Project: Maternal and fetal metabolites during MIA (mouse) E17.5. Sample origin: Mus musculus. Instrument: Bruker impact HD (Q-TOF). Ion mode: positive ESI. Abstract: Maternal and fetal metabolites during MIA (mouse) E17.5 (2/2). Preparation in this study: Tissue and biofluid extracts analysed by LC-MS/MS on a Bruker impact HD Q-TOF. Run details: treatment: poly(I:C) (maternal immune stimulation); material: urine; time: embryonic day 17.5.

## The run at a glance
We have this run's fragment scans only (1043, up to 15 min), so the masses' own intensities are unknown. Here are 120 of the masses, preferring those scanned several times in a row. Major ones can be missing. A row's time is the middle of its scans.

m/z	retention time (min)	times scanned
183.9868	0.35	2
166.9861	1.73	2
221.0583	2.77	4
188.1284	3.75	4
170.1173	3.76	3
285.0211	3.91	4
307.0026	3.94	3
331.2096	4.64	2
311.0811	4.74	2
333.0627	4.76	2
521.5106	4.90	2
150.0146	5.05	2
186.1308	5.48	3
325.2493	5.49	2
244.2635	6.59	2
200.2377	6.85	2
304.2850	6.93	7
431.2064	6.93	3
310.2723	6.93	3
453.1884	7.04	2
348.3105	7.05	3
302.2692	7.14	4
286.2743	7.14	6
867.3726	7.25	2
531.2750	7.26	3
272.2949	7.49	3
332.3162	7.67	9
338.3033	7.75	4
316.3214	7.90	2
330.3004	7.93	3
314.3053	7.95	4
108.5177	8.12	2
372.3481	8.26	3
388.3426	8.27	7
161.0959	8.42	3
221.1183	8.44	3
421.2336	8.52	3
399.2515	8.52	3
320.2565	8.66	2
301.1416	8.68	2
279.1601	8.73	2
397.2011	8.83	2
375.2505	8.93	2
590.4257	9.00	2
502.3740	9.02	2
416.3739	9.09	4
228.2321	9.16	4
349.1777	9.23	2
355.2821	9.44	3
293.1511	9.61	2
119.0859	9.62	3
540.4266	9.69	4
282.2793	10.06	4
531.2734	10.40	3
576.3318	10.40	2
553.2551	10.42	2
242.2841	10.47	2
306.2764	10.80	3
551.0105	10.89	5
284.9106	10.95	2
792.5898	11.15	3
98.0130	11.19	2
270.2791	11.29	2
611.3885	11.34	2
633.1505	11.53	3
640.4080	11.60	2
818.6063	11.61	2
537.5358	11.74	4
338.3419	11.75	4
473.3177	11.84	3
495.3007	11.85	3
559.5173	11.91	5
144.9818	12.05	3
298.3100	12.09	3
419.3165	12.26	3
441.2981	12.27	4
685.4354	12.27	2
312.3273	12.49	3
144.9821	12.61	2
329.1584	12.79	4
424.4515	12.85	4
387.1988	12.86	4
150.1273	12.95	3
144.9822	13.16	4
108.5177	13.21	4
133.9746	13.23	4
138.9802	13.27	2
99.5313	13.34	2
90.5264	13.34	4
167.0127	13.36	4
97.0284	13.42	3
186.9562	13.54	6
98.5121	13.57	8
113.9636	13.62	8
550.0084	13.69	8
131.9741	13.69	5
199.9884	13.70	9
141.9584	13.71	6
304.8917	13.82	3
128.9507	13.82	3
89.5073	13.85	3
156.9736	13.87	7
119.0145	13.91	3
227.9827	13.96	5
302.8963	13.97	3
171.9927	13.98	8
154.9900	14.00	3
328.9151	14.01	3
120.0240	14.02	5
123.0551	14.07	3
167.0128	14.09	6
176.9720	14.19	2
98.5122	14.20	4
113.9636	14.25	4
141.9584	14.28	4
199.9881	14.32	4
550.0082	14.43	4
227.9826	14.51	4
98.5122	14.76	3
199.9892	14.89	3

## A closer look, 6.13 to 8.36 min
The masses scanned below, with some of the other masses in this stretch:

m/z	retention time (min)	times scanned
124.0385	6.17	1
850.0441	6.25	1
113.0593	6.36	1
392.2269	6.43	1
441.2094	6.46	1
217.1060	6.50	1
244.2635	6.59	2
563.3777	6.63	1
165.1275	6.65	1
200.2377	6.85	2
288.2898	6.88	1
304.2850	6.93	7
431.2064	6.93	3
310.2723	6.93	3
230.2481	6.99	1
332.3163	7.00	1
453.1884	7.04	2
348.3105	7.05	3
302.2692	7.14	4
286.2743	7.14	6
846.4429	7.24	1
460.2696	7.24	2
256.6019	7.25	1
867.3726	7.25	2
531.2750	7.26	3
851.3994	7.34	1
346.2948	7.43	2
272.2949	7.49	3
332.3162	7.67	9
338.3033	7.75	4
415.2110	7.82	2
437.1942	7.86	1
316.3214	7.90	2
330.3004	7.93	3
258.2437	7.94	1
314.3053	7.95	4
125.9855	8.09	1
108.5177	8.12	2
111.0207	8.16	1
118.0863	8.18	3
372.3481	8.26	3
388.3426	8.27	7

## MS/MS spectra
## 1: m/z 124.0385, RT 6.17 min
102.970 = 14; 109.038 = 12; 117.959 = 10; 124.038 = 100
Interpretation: Best ion formula, uncertain: C6H6NO2+. This scan alone may not settle the call.

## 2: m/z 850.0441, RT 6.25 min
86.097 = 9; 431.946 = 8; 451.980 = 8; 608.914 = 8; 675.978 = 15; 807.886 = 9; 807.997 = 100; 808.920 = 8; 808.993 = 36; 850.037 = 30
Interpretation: Losses from the precursor: C3H6 to 807.997. No formula scored well. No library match.

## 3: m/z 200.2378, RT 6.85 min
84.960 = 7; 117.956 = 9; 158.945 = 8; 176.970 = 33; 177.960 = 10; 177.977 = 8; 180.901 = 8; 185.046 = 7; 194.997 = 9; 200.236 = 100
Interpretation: Best ion formula, uncertain: C13H30N+.

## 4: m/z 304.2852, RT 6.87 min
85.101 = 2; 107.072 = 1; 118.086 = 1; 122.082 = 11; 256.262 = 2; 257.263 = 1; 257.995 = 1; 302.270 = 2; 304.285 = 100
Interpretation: Ion formula C17H38NO3+; adduct and structure open. Estimated probability 0.91.
Annotated peaks:
- 85.101 C6H13+
- 107.072 C4H11O3+
- 118.086 C5H12NO2+
- 122.082 C4H12NO3+
- 256.262 C16H34NO+
- 304.285 precursor
Possible structures for C17H37NO3 [M+H]+ (probability):
- N,N-bis(2-hydroxyethyl)tridecan-1-amine oxide, CCCCCCCCCCCCC[N+]([O-])(CCO)CCO, p=0.55
- not listed, p=0.45

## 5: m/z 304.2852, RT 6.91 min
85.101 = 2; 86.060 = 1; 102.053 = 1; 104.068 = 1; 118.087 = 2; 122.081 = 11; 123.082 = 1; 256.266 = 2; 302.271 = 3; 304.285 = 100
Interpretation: Ion formula C17H38NO3+; adduct and structure open. Estimated probability 0.91. Class: Organonitrogen compounds.
Annotated peaks:
- 85.101 C6H13+
- 86.060 C4H8NO+
- 118.087 C5H12NO2+
- 122.081 C4H12NO3+
- 304.285 precursor
Possible structures for C17H37NO3 [M+H]+ (probability):
- N,N-bis(2-hydroxyethyl)tridecan-1-amine oxide, CCCCCCCCCCCCC[N+]([O-])(CCO)CCO, p=0.54
- not listed, p=0.46

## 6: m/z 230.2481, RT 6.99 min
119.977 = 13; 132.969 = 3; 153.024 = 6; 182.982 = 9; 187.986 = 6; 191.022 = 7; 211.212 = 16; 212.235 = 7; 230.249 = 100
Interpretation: Best ion formula, uncertain: C14H32NO+.

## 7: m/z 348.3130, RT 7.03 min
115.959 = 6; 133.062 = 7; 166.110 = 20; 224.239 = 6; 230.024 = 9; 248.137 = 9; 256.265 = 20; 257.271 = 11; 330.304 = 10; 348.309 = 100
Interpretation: Losses from the precursor: H2O to 330.304. No formula scored well. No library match.

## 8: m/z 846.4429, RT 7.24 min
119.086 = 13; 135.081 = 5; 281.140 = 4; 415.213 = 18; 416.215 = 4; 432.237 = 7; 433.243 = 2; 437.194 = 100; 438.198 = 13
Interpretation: Best ion formula, uncertain: C48H64NO12+. This ion alone may not settle the call. Estimated probability 0.64.
Annotated peaks:
- 119.086 C9H11+
- 135.081 C9H11O+
- 415.213 C24H31O6+
- 432.237 C24H34NO6+
- 437.194 C26H29O6+

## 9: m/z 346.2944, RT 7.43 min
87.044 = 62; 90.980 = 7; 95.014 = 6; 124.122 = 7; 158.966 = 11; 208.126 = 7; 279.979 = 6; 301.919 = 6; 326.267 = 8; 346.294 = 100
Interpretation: Best ion formula, uncertain: C19H40NO4+. This scan alone may not settle the call. Estimated probability 0.90.
Annotated peaks:
- 87.044 C4H7O2+
- 95.014 C5H3O2+
- 346.294 precursor

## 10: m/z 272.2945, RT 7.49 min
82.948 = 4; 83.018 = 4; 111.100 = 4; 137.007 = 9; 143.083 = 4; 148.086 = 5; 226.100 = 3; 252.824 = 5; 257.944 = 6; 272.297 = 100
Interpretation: Best ion formula, uncertain: C17H38NO+. This scan alone may not settle the call.

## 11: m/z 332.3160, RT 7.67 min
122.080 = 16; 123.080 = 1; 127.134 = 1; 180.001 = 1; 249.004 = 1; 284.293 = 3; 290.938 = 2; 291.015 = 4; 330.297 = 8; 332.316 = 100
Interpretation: Best ion formula, uncertain: C19H42NO3+. Estimated probability 0.78.
Annotated peaks:
- 122.080 C4H12NO3+
- 123.080 C8H11O+
- 284.293 C18H38NO+
- 332.316 precursor

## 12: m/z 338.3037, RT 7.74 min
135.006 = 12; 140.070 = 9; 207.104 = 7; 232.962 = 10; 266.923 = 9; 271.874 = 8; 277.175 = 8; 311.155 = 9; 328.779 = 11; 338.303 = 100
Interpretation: Best ion formula, uncertain: C19H41NNaO2+. This ion alone may not settle the call.

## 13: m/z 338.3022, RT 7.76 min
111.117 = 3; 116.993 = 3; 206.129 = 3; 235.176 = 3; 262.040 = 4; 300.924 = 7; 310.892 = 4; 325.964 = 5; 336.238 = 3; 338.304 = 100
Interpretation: Best ion formula, uncertain: C19H41NNaO2+. This ion alone may not settle the call.

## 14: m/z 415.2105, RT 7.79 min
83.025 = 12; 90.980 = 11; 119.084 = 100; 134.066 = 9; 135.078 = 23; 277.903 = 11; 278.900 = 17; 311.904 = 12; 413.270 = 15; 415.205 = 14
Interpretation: Best ion formula, uncertain: C24H31O6+. This scan alone may not settle the call.

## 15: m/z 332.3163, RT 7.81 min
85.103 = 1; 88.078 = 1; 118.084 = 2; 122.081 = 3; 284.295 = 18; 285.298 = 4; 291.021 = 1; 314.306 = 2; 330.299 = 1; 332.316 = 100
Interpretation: C19H42NO3+; most likely C19H41NO3 as [M+H]+. No structure assigned. Estimated probability 0.78.
Annotated peaks:
- 122.081 C4H12NO3+
- 284.295 C18H38NO+
- 314.306 C19H40NO2+
- 332.316 precursor
Possible structures for C19H41NO3 [M+H]+ (probability):
- CCCCCCCCCCCCCCC[N+]([O-])(CCO)CCO (in silico), p=0.20
- not listed, p=0.80

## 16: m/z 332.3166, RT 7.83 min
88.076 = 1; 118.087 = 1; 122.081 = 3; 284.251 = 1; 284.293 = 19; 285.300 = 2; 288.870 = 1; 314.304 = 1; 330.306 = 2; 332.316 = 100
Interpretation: C19H42NO3+; most likely C19H41NO3 as [M+H]+. No structure assigned. Estimated probability 0.79.
Annotated peaks:
- 118.087 C5H12NO2+
- 122.081 C4H12NO3+
- 284.293 C18H38NO+
- 314.304 C19H40NO2+
- 332.316 precursor
Possible structures for C19H41NO3 [M+H]+ (probability):
- CCCCCCCCCCCCCCC[N+]([O-])(CCO)CCO (in silico), p=0.20
- not listed, p=0.80

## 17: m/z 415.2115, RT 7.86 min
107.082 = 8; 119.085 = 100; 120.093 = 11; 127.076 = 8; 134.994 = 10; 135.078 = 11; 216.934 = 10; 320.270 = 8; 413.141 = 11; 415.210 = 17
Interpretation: C24H31O6+; most likely C24H30O6 as [M+H]+. No structure assigned. Estimated probability 0.80.
Annotated peaks:
- 119.085 C9H11+
- 127.076 C7H11O2+
- 415.210 precursor

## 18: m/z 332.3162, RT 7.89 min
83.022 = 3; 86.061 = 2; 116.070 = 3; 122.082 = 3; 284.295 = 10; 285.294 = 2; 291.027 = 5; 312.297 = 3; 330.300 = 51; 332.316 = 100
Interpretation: Best ion formula, uncertain: C19H42NO3+.

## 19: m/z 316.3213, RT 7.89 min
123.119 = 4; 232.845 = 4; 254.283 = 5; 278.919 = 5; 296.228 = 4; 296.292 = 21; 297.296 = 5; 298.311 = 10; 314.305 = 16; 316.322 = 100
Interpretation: C19H42NO2+; most likely C19H41NO2 as [M+H]+. No structure assigned.

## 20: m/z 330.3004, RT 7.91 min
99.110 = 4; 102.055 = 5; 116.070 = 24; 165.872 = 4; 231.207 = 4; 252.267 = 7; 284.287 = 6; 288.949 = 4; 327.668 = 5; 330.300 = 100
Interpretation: Best ion formula, uncertain: C19H40NO3+.

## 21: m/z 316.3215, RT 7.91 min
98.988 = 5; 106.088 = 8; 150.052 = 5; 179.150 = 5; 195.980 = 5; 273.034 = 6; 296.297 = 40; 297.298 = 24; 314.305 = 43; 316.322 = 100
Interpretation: Best ion formula, uncertain: C19H42NO2+.

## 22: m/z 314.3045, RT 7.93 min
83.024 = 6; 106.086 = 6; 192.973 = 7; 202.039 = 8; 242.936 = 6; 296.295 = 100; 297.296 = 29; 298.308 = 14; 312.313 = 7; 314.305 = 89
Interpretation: C19H40NO2+; most likely C19H39NO2 as [M+H]+. No structure assigned. This scan alone may not settle the call. Estimated probability 0.76.
Annotated peaks:
- 106.086 C4H12NO2+
- 296.295 C19H38NO+
- 314.305 precursor

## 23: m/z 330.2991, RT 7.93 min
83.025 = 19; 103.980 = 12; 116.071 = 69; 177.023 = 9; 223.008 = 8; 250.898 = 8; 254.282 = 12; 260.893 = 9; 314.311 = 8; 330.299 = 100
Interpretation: Best ion formula, uncertain: C19H40NO3+. This scan alone may not settle the call.

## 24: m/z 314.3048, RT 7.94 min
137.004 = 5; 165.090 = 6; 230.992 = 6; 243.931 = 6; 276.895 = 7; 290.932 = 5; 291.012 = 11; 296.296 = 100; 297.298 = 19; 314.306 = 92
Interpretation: C19H40NO2+; most likely C19H39NO2 as [M+H]+. No structure assigned. Estimated probability 0.80.
Annotated peaks:
- 296.296 C19H38NO+
- 314.306 precursor

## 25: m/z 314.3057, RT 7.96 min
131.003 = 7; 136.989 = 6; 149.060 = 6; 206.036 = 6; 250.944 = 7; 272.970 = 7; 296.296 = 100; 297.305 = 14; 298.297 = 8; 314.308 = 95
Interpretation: C19H40NO2+; most likely C19H39NO2 as [M+H]+. No structure assigned. Estimated probability 0.81.
Annotated peaks:
- 296.296 C19H38NO+
- 314.308 precursor

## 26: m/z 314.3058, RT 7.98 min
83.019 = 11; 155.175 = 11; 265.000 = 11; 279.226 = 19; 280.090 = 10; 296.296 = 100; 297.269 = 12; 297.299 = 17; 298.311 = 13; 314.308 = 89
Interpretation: C19H40NO2+; most likely C19H39NO2 as [M+H]+. No structure assigned. Estimated probability 0.81.
Annotated peaks:
- 296.296 C19H38NO+
- 314.308 precursor

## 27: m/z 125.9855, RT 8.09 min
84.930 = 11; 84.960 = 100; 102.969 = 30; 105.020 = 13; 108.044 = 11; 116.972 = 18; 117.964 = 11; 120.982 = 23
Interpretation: Likely calcium adduct ion: CaC3H4NO2+. Estimated probability 0.65.

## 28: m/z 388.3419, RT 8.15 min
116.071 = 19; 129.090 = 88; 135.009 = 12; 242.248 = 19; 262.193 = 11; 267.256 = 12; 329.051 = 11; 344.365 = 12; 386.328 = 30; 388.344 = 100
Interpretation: Best ion formula, uncertain: C22H46NO4+.

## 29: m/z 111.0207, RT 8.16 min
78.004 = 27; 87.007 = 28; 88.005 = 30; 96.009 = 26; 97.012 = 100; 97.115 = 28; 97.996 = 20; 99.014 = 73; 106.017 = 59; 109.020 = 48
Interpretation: No formula scored well. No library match.

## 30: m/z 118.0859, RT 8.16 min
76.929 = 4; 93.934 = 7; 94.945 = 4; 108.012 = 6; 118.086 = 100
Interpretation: Ion formula C5H12NO2+; adduct and structure open. This scan alone may not settle the call.

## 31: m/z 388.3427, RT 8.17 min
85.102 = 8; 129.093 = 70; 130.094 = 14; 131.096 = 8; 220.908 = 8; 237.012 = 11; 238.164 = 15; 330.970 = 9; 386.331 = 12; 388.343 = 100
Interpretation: Best ion formula, uncertain: C22H46NO4+.

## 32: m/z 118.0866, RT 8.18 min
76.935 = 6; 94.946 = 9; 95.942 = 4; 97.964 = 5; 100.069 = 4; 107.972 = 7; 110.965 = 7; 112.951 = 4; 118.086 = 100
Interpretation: Best ion formula, uncertain: C5H12NO2+.

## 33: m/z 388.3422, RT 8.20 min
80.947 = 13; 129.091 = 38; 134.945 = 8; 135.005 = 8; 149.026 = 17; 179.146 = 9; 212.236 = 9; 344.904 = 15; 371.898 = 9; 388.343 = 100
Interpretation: Best ion formula, uncertain: C22H46NO4+.

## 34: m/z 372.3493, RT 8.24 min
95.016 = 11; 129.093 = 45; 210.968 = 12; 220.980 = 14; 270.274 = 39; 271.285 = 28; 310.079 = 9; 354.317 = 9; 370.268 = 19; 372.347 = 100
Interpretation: No formula scored well. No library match.

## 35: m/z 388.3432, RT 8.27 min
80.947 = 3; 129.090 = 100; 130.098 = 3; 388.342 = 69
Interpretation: Best ion formula, uncertain: C22H46NO4+. This scan alone may not settle the call. Estimated probability 0.81.
Annotated peaks:
- 129.090 C7H13O2+
- 388.342 precursor

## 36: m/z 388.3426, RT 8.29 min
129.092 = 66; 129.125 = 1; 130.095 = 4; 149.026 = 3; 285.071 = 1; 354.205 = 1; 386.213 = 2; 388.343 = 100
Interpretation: Best ion formula, uncertain: C22H46NO4+. This scan alone may not settle the call. Estimated probability 0.82.
Annotated peaks:
- 129.092 C7H13O2+
- 388.343 precursor

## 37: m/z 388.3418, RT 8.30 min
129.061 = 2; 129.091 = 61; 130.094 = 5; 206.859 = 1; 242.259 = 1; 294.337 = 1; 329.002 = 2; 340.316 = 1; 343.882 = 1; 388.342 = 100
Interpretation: Best ion formula, uncertain: C22H46NO4+. This scan alone may not settle the call. Estimated probability 0.82.
Annotated peaks:
- 129.091 C7H13O2+
- 388.342 precursor

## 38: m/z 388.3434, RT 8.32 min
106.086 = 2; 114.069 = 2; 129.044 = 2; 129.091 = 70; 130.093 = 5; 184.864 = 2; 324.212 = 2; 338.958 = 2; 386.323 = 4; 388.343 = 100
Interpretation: Best ion formula, uncertain: C22H46NO4+. This scan alone may not settle the call. Estimated probability 0.80.
Annotated peaks:
- 129.091 C7H13O2+
- 388.343 precursor

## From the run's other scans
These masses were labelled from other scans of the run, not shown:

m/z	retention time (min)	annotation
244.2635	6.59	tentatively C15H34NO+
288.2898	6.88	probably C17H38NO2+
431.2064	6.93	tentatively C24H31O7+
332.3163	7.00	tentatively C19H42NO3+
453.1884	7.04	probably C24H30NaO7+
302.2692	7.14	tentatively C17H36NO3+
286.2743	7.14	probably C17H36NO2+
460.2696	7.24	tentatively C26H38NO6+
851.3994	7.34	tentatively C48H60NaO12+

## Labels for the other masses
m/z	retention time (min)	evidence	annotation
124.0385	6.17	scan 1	tentatively C6H6NO2+
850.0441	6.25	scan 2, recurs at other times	not assigned (perhaps background, or a peak's tail)
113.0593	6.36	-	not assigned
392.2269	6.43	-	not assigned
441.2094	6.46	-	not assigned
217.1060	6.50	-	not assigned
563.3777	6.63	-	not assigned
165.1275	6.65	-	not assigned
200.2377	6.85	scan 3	tentatively C13H30N+
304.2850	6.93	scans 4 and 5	C17H38NO3+
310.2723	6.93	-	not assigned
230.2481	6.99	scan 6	tentatively C14H32NO+
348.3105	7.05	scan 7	not assigned
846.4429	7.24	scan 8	tentatively C48H64NO12+
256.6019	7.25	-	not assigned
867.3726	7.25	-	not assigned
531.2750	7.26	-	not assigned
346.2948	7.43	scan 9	tentatively C19H40NO4+
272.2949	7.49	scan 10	tentatively C17H38NO+
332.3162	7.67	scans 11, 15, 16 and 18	probably C19H41NO3 [M+H]+
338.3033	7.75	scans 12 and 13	tentatively C19H41NNaO2+
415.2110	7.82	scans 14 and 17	probably C24H30O6 [M+H]+
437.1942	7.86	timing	probably [M+Na]+ of the molecule that gives 415.2110 (C24H30O6)
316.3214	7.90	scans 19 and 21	probably C19H41NO2 [M+H]+
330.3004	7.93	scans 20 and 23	tentatively C19H40NO3+
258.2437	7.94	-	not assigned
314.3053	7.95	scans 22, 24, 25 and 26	probably C19H39NO2 [M+H]+
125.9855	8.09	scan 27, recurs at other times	probably a calcium adduct ion (perhaps background, or a peak's tail)
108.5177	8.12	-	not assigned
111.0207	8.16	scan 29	not assigned
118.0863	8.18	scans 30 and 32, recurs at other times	probably C5H12NO2+ (perhaps background, or a peak's tail)
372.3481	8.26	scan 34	not assigned
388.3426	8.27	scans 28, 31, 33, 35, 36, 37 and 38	tentatively C22H46NO4+

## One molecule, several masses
- At 7.82 min, 2 masses probably come from one molecule, C24H30O6: 415.2110 [M+H]+ and 437.1942 [M+Na]+.